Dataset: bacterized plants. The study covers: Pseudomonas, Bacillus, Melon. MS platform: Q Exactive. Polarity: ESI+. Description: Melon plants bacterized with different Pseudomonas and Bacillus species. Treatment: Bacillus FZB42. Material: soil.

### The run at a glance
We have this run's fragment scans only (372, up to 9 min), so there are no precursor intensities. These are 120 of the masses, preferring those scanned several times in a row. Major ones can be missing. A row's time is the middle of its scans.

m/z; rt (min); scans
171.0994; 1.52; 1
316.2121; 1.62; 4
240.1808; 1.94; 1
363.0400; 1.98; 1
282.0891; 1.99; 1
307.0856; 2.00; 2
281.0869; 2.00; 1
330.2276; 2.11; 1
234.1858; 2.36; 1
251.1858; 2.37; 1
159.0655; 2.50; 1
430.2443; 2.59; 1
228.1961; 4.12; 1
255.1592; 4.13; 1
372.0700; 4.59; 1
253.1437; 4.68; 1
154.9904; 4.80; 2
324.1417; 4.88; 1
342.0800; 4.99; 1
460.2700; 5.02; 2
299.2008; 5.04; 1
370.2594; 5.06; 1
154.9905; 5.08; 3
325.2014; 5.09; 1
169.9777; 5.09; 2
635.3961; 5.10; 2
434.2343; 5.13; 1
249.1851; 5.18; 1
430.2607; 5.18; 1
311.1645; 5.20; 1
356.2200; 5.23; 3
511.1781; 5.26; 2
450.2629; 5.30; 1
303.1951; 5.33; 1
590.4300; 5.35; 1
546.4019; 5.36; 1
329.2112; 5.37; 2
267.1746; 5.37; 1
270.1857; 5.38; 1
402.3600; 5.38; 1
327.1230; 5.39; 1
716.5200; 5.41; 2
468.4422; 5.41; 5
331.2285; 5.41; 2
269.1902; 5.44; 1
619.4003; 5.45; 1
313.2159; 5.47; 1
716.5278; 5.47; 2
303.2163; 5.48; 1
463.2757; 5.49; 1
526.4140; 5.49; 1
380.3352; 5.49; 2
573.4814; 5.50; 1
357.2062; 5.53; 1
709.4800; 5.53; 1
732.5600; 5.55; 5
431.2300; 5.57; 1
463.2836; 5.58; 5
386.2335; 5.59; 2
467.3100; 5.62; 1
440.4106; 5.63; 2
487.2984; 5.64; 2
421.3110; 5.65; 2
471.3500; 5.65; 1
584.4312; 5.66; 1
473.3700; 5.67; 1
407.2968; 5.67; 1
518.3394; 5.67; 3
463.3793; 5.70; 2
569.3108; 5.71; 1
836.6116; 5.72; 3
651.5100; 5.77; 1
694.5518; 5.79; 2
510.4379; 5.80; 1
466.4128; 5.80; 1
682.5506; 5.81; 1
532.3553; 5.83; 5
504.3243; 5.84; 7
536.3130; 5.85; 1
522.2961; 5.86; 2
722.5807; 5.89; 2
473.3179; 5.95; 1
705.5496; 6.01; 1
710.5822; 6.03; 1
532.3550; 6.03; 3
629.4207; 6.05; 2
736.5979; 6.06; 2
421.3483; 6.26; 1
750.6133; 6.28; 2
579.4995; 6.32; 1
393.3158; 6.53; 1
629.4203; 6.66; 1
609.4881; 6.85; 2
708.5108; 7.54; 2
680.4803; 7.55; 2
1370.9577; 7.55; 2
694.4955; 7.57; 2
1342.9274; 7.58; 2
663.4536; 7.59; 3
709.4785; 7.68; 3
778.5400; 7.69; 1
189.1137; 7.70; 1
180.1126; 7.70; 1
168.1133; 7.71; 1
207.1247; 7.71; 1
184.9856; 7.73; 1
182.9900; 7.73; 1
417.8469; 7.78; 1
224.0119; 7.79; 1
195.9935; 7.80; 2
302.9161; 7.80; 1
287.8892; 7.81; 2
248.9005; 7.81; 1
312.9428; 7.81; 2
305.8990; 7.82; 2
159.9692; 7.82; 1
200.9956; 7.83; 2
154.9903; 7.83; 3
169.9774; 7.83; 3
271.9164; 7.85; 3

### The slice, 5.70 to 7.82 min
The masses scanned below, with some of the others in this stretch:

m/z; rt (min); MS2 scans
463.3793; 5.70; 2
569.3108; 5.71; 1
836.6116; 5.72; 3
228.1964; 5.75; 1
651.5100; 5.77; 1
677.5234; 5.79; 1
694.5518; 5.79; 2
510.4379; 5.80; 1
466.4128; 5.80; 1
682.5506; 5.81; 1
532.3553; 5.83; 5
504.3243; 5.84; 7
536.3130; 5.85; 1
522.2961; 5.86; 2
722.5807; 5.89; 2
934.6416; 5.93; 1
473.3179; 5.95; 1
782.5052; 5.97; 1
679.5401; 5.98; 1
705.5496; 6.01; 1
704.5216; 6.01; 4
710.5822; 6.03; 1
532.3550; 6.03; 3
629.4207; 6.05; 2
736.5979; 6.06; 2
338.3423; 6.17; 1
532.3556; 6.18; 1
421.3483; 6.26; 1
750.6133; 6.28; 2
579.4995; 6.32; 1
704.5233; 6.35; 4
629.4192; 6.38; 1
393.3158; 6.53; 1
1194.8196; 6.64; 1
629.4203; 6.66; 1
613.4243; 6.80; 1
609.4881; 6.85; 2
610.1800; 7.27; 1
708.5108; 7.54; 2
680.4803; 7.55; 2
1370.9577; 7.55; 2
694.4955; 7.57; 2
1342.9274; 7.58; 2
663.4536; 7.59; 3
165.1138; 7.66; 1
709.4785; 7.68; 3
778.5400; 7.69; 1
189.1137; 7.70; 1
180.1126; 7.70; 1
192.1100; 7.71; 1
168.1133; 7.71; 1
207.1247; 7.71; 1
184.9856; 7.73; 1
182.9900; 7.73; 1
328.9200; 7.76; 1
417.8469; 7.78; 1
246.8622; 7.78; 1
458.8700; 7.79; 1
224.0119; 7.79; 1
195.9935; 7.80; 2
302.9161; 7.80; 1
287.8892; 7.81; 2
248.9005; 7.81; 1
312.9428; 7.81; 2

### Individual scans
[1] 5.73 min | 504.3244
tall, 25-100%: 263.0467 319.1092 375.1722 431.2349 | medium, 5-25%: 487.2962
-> Tentatively CC(C)(C)c1cc2c(c(C(C)(C)C)c1)OP(=O)(O)Oc1c(cc(C(C)(C)C)cc1C(C)(C)C)C2 (C29H43O4P, [M+NH4]+). (p = 0.63).
Peaks:
  m/z 263.0467 C13H12O4P+
  m/z 319.1092 C17H20O4P+ loss of C12H27N
  m/z 375.1722 C21H28O4P+ loss of C8H19N
  m/z 431.2349 C25H36O4P+ loss of C4H11N
  m/z 487.2962 C29H44O4P+ loss of NH3
Possible structures for C29H43O4P [M+NH4]+ (probability):
  0.63 CC(C)(C)c1cc2c(c(C(C)(C)C)c1)OP(=O)(O)Oc1c(cc(C(C)(C)C)cc1C(C)(C)C)C2
  0.37 something else

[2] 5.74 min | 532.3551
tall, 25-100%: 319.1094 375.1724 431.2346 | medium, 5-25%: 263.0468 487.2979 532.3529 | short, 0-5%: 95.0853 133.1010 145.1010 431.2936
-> Precursor loses C2H7N to 487.2979. Tentative formulas, best first: C31H51NO4P+ 0.26.

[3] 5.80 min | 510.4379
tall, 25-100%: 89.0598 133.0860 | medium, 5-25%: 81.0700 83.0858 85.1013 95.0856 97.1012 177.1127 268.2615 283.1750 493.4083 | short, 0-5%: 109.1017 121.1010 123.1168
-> Likely formula C27H56O7 ([M+NH4]+, ion C27H60NO7+). (p = 0.95).
Peaks:
  m/z 81.0700 C6H9+
  m/z 83.0858 C6H11+
  m/z 85.1013 C6H13+
  m/z 95.0856 C7H11+
  m/z 97.1012 C7H13+
  m/z 109.1017 C8H13+
  m/z 123.1168 C9H15+
  m/z 283.1750 C12H27O7+
  m/z 493.4083 C27H57O7+ loss of NH3
Possible structures for C27H56O7 [M+NH4]+ (probability):
  0.50 CCCCCCCCCCCCCCCOCCOCCOCCOCCOCCOCCO
  0.50 something else

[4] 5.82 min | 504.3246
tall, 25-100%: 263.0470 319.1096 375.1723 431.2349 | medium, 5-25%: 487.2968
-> Tentatively CC(C)(C)c1cc2c(c(C(C)(C)C)c1)OP(=O)(O)Oc1c(cc(C(C)(C)C)cc1C(C)(C)C)C2 (C29H43O4P, [M+NH4]+). (p = 0.63).
Peaks:
  m/z 263.0470 C13H12O4P+
  m/z 319.1096 C17H20O4P+ loss of C12H27N
  m/z 375.1723 C21H28O4P+ loss of C8H19N
  m/z 431.2349 C25H36O4P+ loss of C4H11N
  m/z 487.2968 C29H44O4P+ loss of NH3
Possible structures for C29H43O4P [M+NH4]+ (probability):
  0.63 CC(C)(C)c1cc2c(c(C(C)(C)C)c1)OP(=O)(O)Oc1c(cc(C(C)(C)C)cc1C(C)(C)C)C2
  0.37 something else

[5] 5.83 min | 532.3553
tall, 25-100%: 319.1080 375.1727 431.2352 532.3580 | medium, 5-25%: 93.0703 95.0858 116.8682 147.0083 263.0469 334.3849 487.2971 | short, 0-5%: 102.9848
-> Precursor loses C2H7N to 487.2971. Tentative formulas, best first: C31H51NO4P+ 0.82. Top candidate: [M+H]+ of C31H50NO4P. Under C31H51NO4P+: peaks explained: 487.2971 C29H44O4P+, 431.2352 C25H36O4P+, 375.1727 C21H28O4P+, 319.1080 C17H20O4P+, 263.0469 C13H12O4P+, 95.0858 C7H11+, 93.0703 C7H9+.

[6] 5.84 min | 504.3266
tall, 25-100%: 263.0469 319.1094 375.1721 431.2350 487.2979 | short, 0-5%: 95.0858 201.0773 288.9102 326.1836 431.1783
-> Tentatively CC(C)(C)c1cc2c(c(C(C)(C)C)c1)OP(=O)(O)Oc1c(cc(C(C)(C)C)cc1C(C)(C)C)C2 (C29H43O4P, [M+NH4]+). (p = 0.63).
Peaks:
  m/z 263.0469 C13H12O4P+
  m/z 319.1094 C17H20O4P+ loss of C12H27N
  m/z 375.1721 C21H28O4P+ loss of C8H19N
  m/z 431.2350 C25H36O4P+ loss of C4H11N
  m/z 487.2979 C29H44O4P+ loss of NH3
Possible structures for C29H43O4P [M+NH4]+ (probability):
  0.63 CC(C)(C)c1cc2c(c(C(C)(C)C)c1)OP(=O)(O)Oc1c(cc(C(C)(C)C)cc1C(C)(C)C)C2
  0.37 something else

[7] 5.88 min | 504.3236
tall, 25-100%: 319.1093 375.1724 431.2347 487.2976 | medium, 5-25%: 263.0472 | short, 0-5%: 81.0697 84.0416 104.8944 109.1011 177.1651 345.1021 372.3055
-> Tentatively CC(C)(C)c1cc2c(c(C(C)(C)C)c1)OP(=O)(O)Oc1c(cc(C(C)(C)C)cc1C(C)(C)C)C2 (C29H43O4P, [M+NH4]+). (p = 0.63).
Peaks:
  m/z 263.0472 C13H12O4P+
  m/z 319.1093 C17H20O4P+ loss of C12H27N
  m/z 375.1724 C21H28O4P+ loss of C8H19N
  m/z 431.2347 C25H36O4P+ loss of C4H11N
  m/z 487.2976 C29H44O4P+ loss of NH3
Possible structures for C29H43O4P [M+NH4]+ (probability):
  0.63 CC(C)(C)c1cc2c(c(C(C)(C)C)c1)OP(=O)(O)Oc1c(cc(C(C)(C)C)cc1C(C)(C)C)C2
  0.37 something else

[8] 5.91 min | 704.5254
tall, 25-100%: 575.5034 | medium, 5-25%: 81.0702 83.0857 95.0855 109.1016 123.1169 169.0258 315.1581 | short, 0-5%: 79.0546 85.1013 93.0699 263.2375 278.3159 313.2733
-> Ion formula C38H75NO8P+; adduct and structure open. (p = 1.00). Likely class: Glycerophospholipids.
Peaks:
  m/z 81.0702 C6H9+
  m/z 83.0857 C6H11+
  m/z 85.1013 C6H13+
  m/z 93.0699 C7H9+
  m/z 95.0855 C7H11+
  m/z 109.1016 C8H13+
  m/z 123.1169 C9H15+
  m/z 169.0258 C4H10O5P+
  m/z 263.2375 C18H31O+
  m/z 575.5034 C37H67O4+

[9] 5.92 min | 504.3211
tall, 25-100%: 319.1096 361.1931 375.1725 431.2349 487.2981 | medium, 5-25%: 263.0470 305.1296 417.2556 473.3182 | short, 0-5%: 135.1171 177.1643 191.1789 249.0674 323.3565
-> Tentatively CC(C)(C)c1cc2c(c(C(C)(C)C)c1)OP(=O)(O)Oc1c(cc(C(C)(C)C)cc1C(C)(C)C)C2 (C29H43O4P, [M+NH4]+). (p = 0.60).
Peaks:
  m/z 263.0470 C13H12O4P+
  m/z 305.1296 C17H22O3P+ loss of C12H25NO
  m/z 319.1096 C17H20O4P+ loss of C12H27N
  m/z 361.1931 C21H30O3P+ loss of C8H17NO
  m/z 375.1725 C21H28O4P+ loss of C8H19N
  m/z 417.2556 C25H38O3P+ loss of C4H9NO
  m/z 431.2349 C25H36O4P+ loss of C4H11N
  m/z 487.2981 C29H44O4P+ loss of NH3
Possible structures for C29H43O4P [M+NH4]+ (probability):
  0.60 CC(C)(C)c1cc2c(c(C(C)(C)C)c1)OP(=O)(O)Oc1c(cc(C(C)(C)C)cc1C(C)(C)C)C2
  0.40 something else

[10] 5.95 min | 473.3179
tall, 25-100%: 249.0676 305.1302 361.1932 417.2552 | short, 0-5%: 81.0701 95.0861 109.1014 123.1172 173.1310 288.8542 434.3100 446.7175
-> Likely formula C29H45O3P ([M+H]+, ion C29H46O3P+). (p = 0.92). Likely class: Benzene and substituted derivatives.
Peaks:
  m/z 249.0676 C13H14O3P+
  m/z 305.1302 C17H22O3P+ loss of C12H24
  m/z 361.1932 C21H30O3P+ loss of C8H16
  m/z 417.2552 C25H38O3P+ loss of C4H8
Possible structures for C29H45O3P [M+H]+ (probability):
  0.25 CC(C)(C)c1ccc(OP(C)(=O)Oc2ccc(C(C)(C)C)cc2C(C)(C)C)c(C(C)(C)C)c1
  0.14 bis(2,4-ditert-butylphenyl) methyl phosphite, COP(Oc1ccc(C(C)(C)C)cc1C(C)(C)C)Oc1ccc(C(C)(C)C)cc1C(C)(C)C
  0.11 Cc1cc(C(C)(C)C)c(OP(O)Oc2ccc(C(C)(C)C)cc2C(C)(C)C)c(C(C)(C)C)c1
  0.50 something else

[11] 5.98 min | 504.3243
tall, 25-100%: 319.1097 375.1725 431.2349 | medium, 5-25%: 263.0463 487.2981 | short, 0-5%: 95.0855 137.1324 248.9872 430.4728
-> Tentatively CC(C)(C)c1cc2c(c(C(C)(C)C)c1)OP(=O)(O)Oc1c(cc(C(C)(C)C)cc1C(C)(C)C)C2 (C29H43O4P, [M+NH4]+). (p = 0.63).
Peaks:
  m/z 263.0463 C13H12O4P+
  m/z 319.1097 C17H20O4P+ loss of C12H27N
  m/z 375.1725 C21H28O4P+ loss of C8H19N
  m/z 431.2349 C25H36O4P+ loss of C4H11N
  m/z 487.2981 C29H44O4P+ loss of NH3
Possible structures for C29H43O4P [M+NH4]+ (probability):
  0.63 CC(C)(C)c1cc2c(c(C(C)(C)C)c1)OP(=O)(O)Oc1c(cc(C(C)(C)C)cc1C(C)(C)C)C2
  0.37 something else

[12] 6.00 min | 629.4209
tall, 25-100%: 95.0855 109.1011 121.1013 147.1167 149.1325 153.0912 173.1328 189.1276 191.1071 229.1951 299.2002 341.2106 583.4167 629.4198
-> Ion formula probably C41H57O5+. (p = 0.76).
Peaks:
  m/z 95.0855 C7H11+
  m/z 109.1011 C8H13+
  m/z 121.1013 C9H13+
  m/z 147.1167 C11H15+
  m/z 149.1325 C11H17+
  m/z 153.0912 C9H13O2+
  m/z 173.1328 C13H17+
  m/z 189.1276 C13H17O+
  m/z 191.1071 C12H15O2+
  m/z 229.1951 C17H25+
  m/z 299.2002 C20H27O2+
  m/z 341.2106 C22H29O3+
  m/z 583.4167 C40H55O3+ loss of CH2O2
  m/z 629.4198 C41H57O5+ (precursor)

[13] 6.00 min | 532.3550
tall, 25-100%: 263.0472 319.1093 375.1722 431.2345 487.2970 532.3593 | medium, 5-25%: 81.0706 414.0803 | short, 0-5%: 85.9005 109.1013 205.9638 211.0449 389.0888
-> Precursor loses C2H7N to 487.2970. Small ions: 81.0706 C6H9+. Tentative formulas, best first: C33H46N3O3+ 0.14.

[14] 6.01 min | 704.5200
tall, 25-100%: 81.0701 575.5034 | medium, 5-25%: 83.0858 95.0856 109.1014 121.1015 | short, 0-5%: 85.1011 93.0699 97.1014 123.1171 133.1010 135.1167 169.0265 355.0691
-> [M+NH4]+ of C38H71O8P; a weak lead is CCCCCC=CCC=CCCCCCCCC(=O)OC(COC(=O)CCCCCCCCCCCCCCC)COP(=O)(O)OC or something close to it. (p = 0.55).
Peaks:
  m/z 81.0701 C6H9+
  m/z 83.0858 C6H11+
  m/z 95.0856 C7H11+
  m/z 97.1014 C7H13+
  m/z 109.1014 C8H13+
  m/z 121.1015 C9H13+
  m/z 575.5034 C37H67O4+

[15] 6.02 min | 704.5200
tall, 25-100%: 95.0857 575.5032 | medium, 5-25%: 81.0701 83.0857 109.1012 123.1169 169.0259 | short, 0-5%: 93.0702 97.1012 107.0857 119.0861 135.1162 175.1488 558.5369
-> Ion formula C38H75NO8P+; adduct and structure open. (p = 1.00). Likely class: Glycerophospholipids.
Peaks:
  m/z 81.0701 C6H9+
  m/z 83.0857 C6H11+
  m/z 95.0857 C7H11+
  m/z 109.1012 C8H13+
  m/z 123.1169 C9H15+
  m/z 169.0259 C4H10O5P+
  m/z 575.5032 C37H67O4+

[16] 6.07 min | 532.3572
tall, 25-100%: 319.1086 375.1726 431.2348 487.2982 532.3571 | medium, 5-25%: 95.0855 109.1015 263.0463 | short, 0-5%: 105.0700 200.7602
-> Precursor loses C2H7N to 487.2982. Small ions: 109.1015 C8H13+, 95.0855 C7H11+. Tentative formulas, best first: C31H51NO4P+ 0.10.

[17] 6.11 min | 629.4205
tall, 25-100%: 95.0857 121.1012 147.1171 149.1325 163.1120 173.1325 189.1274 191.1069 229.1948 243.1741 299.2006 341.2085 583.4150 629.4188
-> Ion formula probably C41H57O5+. (p = 0.76).
Peaks:
  m/z 95.0857 C7H11+
  m/z 121.1012 C9H13+
  m/z 147.1171 C11H15+
  m/z 149.1325 C11H17+
  m/z 163.1120 C11H15O+
  m/z 173.1325 C13H17+
  m/z 189.1274 C13H17O+
  m/z 191.1069 C12H15O2+
  m/z 229.1948 C17H25+
  m/z 243.1741 C17H23O+
  m/z 299.2006 C20H27O2+
  m/z 583.4150 C40H55O3+ loss of CH2O2
  m/z 629.4188 C41H57O5+ (precursor)

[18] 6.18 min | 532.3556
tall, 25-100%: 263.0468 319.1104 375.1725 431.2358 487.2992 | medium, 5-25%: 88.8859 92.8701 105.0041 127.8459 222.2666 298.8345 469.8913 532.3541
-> Precursor loses C2H7N to 487.2992. Tentative formulas, best first: C31H51NO4P+ 0.21.

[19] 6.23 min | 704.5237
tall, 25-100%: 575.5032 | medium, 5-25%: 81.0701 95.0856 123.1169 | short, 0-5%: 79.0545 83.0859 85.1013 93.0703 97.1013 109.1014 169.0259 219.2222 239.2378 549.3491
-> [M+NH4]+ of C38H71O8P; a weak lead is CCCCCC=CCC=CCCCCCCCC(=O)OC(COC(=O)CCCCCCCCCCCCCCC)COP(=O)(O)OC or something close to it. (p = 0.54). Likely class: Glycerophospholipids.
Peaks:
  m/z 81.0701 C6H9+
  m/z 83.0859 C6H11+
  m/z 95.0856 C7H11+
  m/z 109.1014 C8H13+
  m/z 123.1169 C9H15+
  m/z 239.2378 C16H31O+
  m/z 575.5032 C37H67O4+

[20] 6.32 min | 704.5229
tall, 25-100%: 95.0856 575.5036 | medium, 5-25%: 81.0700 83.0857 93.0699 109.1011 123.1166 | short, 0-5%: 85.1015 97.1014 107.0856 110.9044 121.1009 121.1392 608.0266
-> [M+NH4]+ of C38H71O8P; a weak lead is CCCCCC=CCC=CCCCCCCCC(=O)OC(COC(=O)CCCCCCCCCCCCCCC)COP(=O)(O)OC or something close to it. (p = 0.54). Likely class: Glycerophospholipids.
Peaks:
  m/z 81.0700 C6H9+
  m/z 83.0857 C6H11+
  m/z 85.1015 C6H13+
  m/z 93.0699 C7H9+
  m/z 95.0856 C7H11+
  m/z 109.1011 C8H13+
  m/z 123.1166 C9H15+
  m/z 575.5036 C37H67O4+

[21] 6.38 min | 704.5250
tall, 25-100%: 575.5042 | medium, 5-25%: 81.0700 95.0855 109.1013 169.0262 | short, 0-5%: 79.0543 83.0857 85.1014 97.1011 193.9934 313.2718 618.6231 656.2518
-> [M+NH4]+ of C38H71O8P; a weak lead is CCCCCC=CCC=CCCCCCCCC(=O)OC(COC(=O)CCCCCCCCCCCCCCC)COP(=O)(O)OC or something close to it. (p = 0.54). Likely class: Glycerophospholipids.
Peaks:
  m/z 81.0700 C6H9+
  m/z 83.0857 C6H11+
  m/z 85.1014 C6H13+
  m/z 95.0855 C7H11+
  m/z 109.1013 C8H13+
  m/z 169.0262 C4H10O5P+
  m/z 575.5042 C37H67O4+

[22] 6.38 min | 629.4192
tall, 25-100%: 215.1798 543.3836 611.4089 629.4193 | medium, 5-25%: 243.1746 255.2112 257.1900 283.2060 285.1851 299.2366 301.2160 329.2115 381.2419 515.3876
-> Likely formula C41H56O5 ([M+H]+, ion C41H57O5+). (p = 0.74).
Peaks:
  m/z 215.1798 C16H23+
  m/z 243.1746 C17H23O+
  m/z 255.2112 C19H27+
  m/z 257.1900 C18H25O+
  m/z 283.2060 C20H27O+
  m/z 285.1851 C19H25O2+
  m/z 299.2366 C21H31O+
  m/z 301.2160 C20H29O2+
  m/z 329.2115 C21H29O3+
  m/z 381.2419 C25H33O3+
  m/z 515.3876 C36H51O2+ loss of C5H6O3
  m/z 543.3836 C37H51O3+ loss of C4H6O2
  m/z 611.4089 C41H55O4+ loss of H2O
  m/z 629.4193 C41H57O5+ (precursor)
Possible structures for C41H56O5 [M+H]+ (probability):
  0.11 CC1(C)CCCC2(C)C3CC(=O)C45CC(CC6CC7=C(C8CC9C(C)(C=O)CCCC9(C)CC8CC7=O)C4O6)OC=C5C3CCC12 (in silico)
  0.04 CC1(C)CCCC2(C)CC3CC(=O)C4=C(C3CC12)C1OC(C4)CC2CC13C(=O)CC1C(CCC4C(C)(C)CCC(=O)C14C)C3=CO2 (in silico)
  0.85 something else

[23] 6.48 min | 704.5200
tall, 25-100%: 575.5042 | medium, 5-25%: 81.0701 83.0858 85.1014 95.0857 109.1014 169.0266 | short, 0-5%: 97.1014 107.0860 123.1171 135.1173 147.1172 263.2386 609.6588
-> [M+NH4]+ of C38H71O8P; a weak lead is CCCCCC=CCC=CCCCCCCCC(=O)OC(COC(=O)CCCCCCCCCCCCCCC)COP(=O)(O)OC or something close to it. (p = 0.54).
Peaks:
  m/z 81.0701 C6H9+
  m/z 83.0858 C6H11+
  m/z 85.1014 C6H13+
  m/z 95.0857 C7H11+
  m/z 109.1014 C8H13+
  m/z 123.1171 C9H15+
  m/z 169.0266 C4H10O5P+
  m/z 575.5042 C37H67O4+

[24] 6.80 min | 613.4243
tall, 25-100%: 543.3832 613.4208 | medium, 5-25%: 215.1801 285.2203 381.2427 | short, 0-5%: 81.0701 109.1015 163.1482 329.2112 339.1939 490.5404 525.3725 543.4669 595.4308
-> Tentative formulas, best first: C34H62O7P+ 0.50; C41H57O4+ 0.09. Top candidate: [M+H]+ of C34H61O7P. Under C34H62O7P+: peaks explained: 543.3832 C30H56O6P+, 381.2427 C18H38O6P+, 285.2203 C20H29O+, 215.1801 C16H23+.

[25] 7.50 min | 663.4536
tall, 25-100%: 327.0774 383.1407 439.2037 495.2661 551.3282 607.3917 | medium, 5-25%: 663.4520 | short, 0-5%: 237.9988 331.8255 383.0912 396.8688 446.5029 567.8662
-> Likely Tris(2,4-di-tert-butylphenyl)phosphate, CC(C)(C)c1ccc(OP(=O)(Oc2ccc(C(C)(C)C)cc2C(C)(C)C)Oc2ccc(C(C)(C)C)cc2C(C)(C)C)c(C(C)(C)C)c1 (C42H63O4P, [M+H]+). (p = 0.77).
Peaks:
  m/z 327.0774 C18H16O4P+
  m/z 383.1407 C22H24O4P+
  m/z 439.2037 C26H32O4P+
  m/z 495.2661 C30H40O4P+ loss of C12H24
  m/z 551.3282 C34H48O4P+ loss of C8H16
  m/z 607.3917 C38H56O4P+ loss of C4H8
  m/z 663.4520 C42H64O4P+ (precursor)
Possible structures for C42H63O4P [M+H]+ (probability):
  0.77 Tris(2,4-di-tert-butylphenyl)phosphate, CC(C)(C)c1ccc(OP(=O)(Oc2ccc(C(C)(C)C)cc2C(C)(C)C)Oc2ccc(C(C)(C)C)cc2C(C)(C)C)c(C(C)(C)C)c1
  0.04 tris(3,5-ditert-butylphenyl) phosphate, CC(C)(C)c1cc(OP(=O)(Oc2cc(C(C)(C)C)cc(C(C)(C)C)c2)Oc2cc(C(C)(C)C)cc(C(C)(C)C)c2)cc(C(C)(C)C)c1
  0.19 something else

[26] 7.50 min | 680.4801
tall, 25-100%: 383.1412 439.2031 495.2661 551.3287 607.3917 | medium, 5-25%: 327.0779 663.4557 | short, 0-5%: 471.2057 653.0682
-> Elutes with scan 25, and together they fit one molecule, C42H63O4P, as [M+H]+ there and [M+NH4]+ here. Likely Tris(2,4-di-tert-butylphenyl)phosphate, CC(C)(C)c1ccc(OP(=O)(Oc2ccc(C(C)(C)C)cc2C(C)(C)C)Oc2ccc(C(C)(C)C)cc2C(C)(C)C)c(C(C)(C)C)c1 (C42H63O4P, [M+NH4]+). (p = 0.84). Likely class: Organic phosphoric acids and derivatives.
Peaks:
  m/z 327.0779 C18H16O4P+
  m/z 383.1412 C22H24O4P+
  m/z 439.2031 C26H32O4P+
  m/z 495.2661 C30H40O4P+ loss of C12H27N
  m/z 551.3287 C34H48O4P+ loss of C8H19N
  m/z 607.3917 C38H56O4P+ loss of C4H11N
  m/z 663.4557 C42H64O4P+ loss of NH3
Possible structures for C42H63O4P [M+NH4]+ (probability):
  0.84 Tris(2,4-di-tert-butylphenyl)phosphate, CC(C)(C)c1ccc(OP(=O)(Oc2ccc(C(C)(C)C)cc2C(C)(C)C)Oc2ccc(C(C)(C)C)cc2C(C)(C)C)c(C(C)(C)C)c1
  0.16 something else

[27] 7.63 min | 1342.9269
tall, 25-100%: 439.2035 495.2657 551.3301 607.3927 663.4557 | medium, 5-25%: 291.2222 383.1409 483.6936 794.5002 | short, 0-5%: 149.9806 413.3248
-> Comes out with scan 25, and the two masses fit one molecule, C42H63O4P, as [M+H]+ there and [2M+NH4]+ here. So this ion is probably C84H130NO8P2+.

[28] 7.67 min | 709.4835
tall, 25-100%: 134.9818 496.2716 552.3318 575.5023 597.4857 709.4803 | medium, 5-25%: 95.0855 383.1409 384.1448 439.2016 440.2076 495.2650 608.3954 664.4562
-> Likely formula C38H71O8P ([M+Na]+, ion C38H71NaO8P+). (p = 0.92).
Peaks:
  m/z 95.0855 C7H11+
  m/z 134.9818 CH5NaO4P+
  m/z 709.4803 C38H71NaO8P+ (precursor)

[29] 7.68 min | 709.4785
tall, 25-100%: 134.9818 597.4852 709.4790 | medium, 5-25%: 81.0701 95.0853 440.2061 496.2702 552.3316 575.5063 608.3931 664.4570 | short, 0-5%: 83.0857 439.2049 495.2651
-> Likely formula C38H71O8P ([M+Na]+, ion C38H71NaO8P+). (p = 0.92). Likely class: Glycerophospholipids.
Peaks:
  m/z 81.0701 C6H9+
  m/z 83.0857 C6H11+
  m/z 95.0853 C7H11+
  m/z 134.9818 CH5NaO4P+
  m/z 575.5063 C37H67O4+ loss of CH4NaO4P
  m/z 709.4790 C38H71NaO8P+ (precursor)

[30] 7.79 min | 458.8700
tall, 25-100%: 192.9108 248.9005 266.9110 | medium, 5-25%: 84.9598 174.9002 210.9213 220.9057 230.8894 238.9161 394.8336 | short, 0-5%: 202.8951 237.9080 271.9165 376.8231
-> Reads as inorganic or metal-containing ion. (p = 0.80)

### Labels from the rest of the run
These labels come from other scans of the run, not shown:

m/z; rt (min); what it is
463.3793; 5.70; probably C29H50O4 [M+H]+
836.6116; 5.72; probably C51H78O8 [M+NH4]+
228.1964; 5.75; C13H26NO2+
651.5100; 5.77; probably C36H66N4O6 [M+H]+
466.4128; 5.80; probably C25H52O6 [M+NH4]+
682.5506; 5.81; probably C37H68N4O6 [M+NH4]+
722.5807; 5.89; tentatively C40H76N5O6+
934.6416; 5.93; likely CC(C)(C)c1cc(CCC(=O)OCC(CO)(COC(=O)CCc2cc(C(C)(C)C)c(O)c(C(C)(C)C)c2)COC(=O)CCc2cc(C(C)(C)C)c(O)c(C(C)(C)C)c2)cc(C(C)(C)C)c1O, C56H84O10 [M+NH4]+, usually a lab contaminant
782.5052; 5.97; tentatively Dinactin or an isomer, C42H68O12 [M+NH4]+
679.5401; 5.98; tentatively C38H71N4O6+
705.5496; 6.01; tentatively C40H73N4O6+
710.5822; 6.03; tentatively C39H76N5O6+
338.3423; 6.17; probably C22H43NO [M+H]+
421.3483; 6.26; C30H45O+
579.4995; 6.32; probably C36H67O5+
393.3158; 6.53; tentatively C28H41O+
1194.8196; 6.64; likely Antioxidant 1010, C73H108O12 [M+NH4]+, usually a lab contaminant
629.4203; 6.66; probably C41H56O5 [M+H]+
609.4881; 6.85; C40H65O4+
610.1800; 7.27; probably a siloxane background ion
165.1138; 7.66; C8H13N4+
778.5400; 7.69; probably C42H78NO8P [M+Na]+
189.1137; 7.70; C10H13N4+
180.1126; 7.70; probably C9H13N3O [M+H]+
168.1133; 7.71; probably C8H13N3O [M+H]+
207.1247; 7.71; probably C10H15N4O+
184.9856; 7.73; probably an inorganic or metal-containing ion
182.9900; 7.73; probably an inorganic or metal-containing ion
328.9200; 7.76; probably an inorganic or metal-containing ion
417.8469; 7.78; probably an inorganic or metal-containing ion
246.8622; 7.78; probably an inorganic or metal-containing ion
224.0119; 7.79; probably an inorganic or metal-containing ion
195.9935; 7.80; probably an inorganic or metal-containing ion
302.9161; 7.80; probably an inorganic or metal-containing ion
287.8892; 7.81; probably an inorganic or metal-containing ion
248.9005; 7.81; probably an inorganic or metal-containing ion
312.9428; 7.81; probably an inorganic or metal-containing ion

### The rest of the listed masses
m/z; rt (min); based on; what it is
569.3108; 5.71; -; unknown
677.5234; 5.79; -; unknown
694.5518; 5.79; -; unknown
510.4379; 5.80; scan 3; probably C27H56O7 [M+NH4]+
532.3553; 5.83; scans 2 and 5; unknown
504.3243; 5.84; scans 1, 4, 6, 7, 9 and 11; tentatively CC(C)(C)c1cc2c(c(C(C)(C)C)c1)OP(=O)(O)Oc1c(cc(C(C)(C)C)cc1C(C)(C)C)C2, C29H43O4P [M+NH4]+, usually a lab contaminant
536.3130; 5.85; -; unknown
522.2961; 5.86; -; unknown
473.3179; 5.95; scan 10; probably C29H45O3P [M+H]+
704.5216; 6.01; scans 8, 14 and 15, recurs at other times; tentatively CCCCCC=CCC=CCCCCCCCC(=O)OC(COC(=O)CCCCCCCCCCCCCCC)COP(=O)(O)OC or an isomer, C38H71O8P [M+NH4]+ (perhaps background, or a peak's tail)
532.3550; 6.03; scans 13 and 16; unknown
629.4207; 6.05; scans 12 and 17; tentatively C41H57O5+
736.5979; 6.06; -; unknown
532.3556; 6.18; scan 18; unknown
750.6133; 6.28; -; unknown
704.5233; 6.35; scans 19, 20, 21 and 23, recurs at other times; tentatively CCCCCC=CCC=CCCCCCCCC(=O)OC(COC(=O)CCCCCCCCCCCCCCC)COP(=O)(O)OC or an isomer, C38H71O8P [M+NH4]+ (perhaps background, or a peak's tail)
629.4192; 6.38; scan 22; probably C41H56O5 [M+H]+
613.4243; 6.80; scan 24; unknown
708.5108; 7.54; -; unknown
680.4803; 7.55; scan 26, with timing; probably [M+NH4]+ of the molecule that gives 663.4536 (likely Tris(2,4-di-tert-butylphenyl)phosphate), usually a lab contaminant
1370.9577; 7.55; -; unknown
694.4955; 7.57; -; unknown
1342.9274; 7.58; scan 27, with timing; probably [2M+NH4]+ of the molecule that gives 663.4536 (likely Tris(2,4-di-tert-butylphenyl)phosphate), usually a lab contaminant
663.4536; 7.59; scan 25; likely Tris(2,4-di-tert-butylphenyl)phosphate, C42H63O4P [M+H]+, usually a lab contaminant
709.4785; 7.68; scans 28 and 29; probably C38H71O8P [M+Na]+
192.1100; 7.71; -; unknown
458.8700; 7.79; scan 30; probably an inorganic or metal-containing ion

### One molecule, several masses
- At 7.59 min, 3 masses probably come from one molecule, likely Tris(2,4-di-tert-butylphenyl)phosphate (C42H63O4P), usually a lab contaminant: 663.4536 [M+H]+, 680.4803 [M+NH4]+ and 1342.9274 [2M+NH4]+.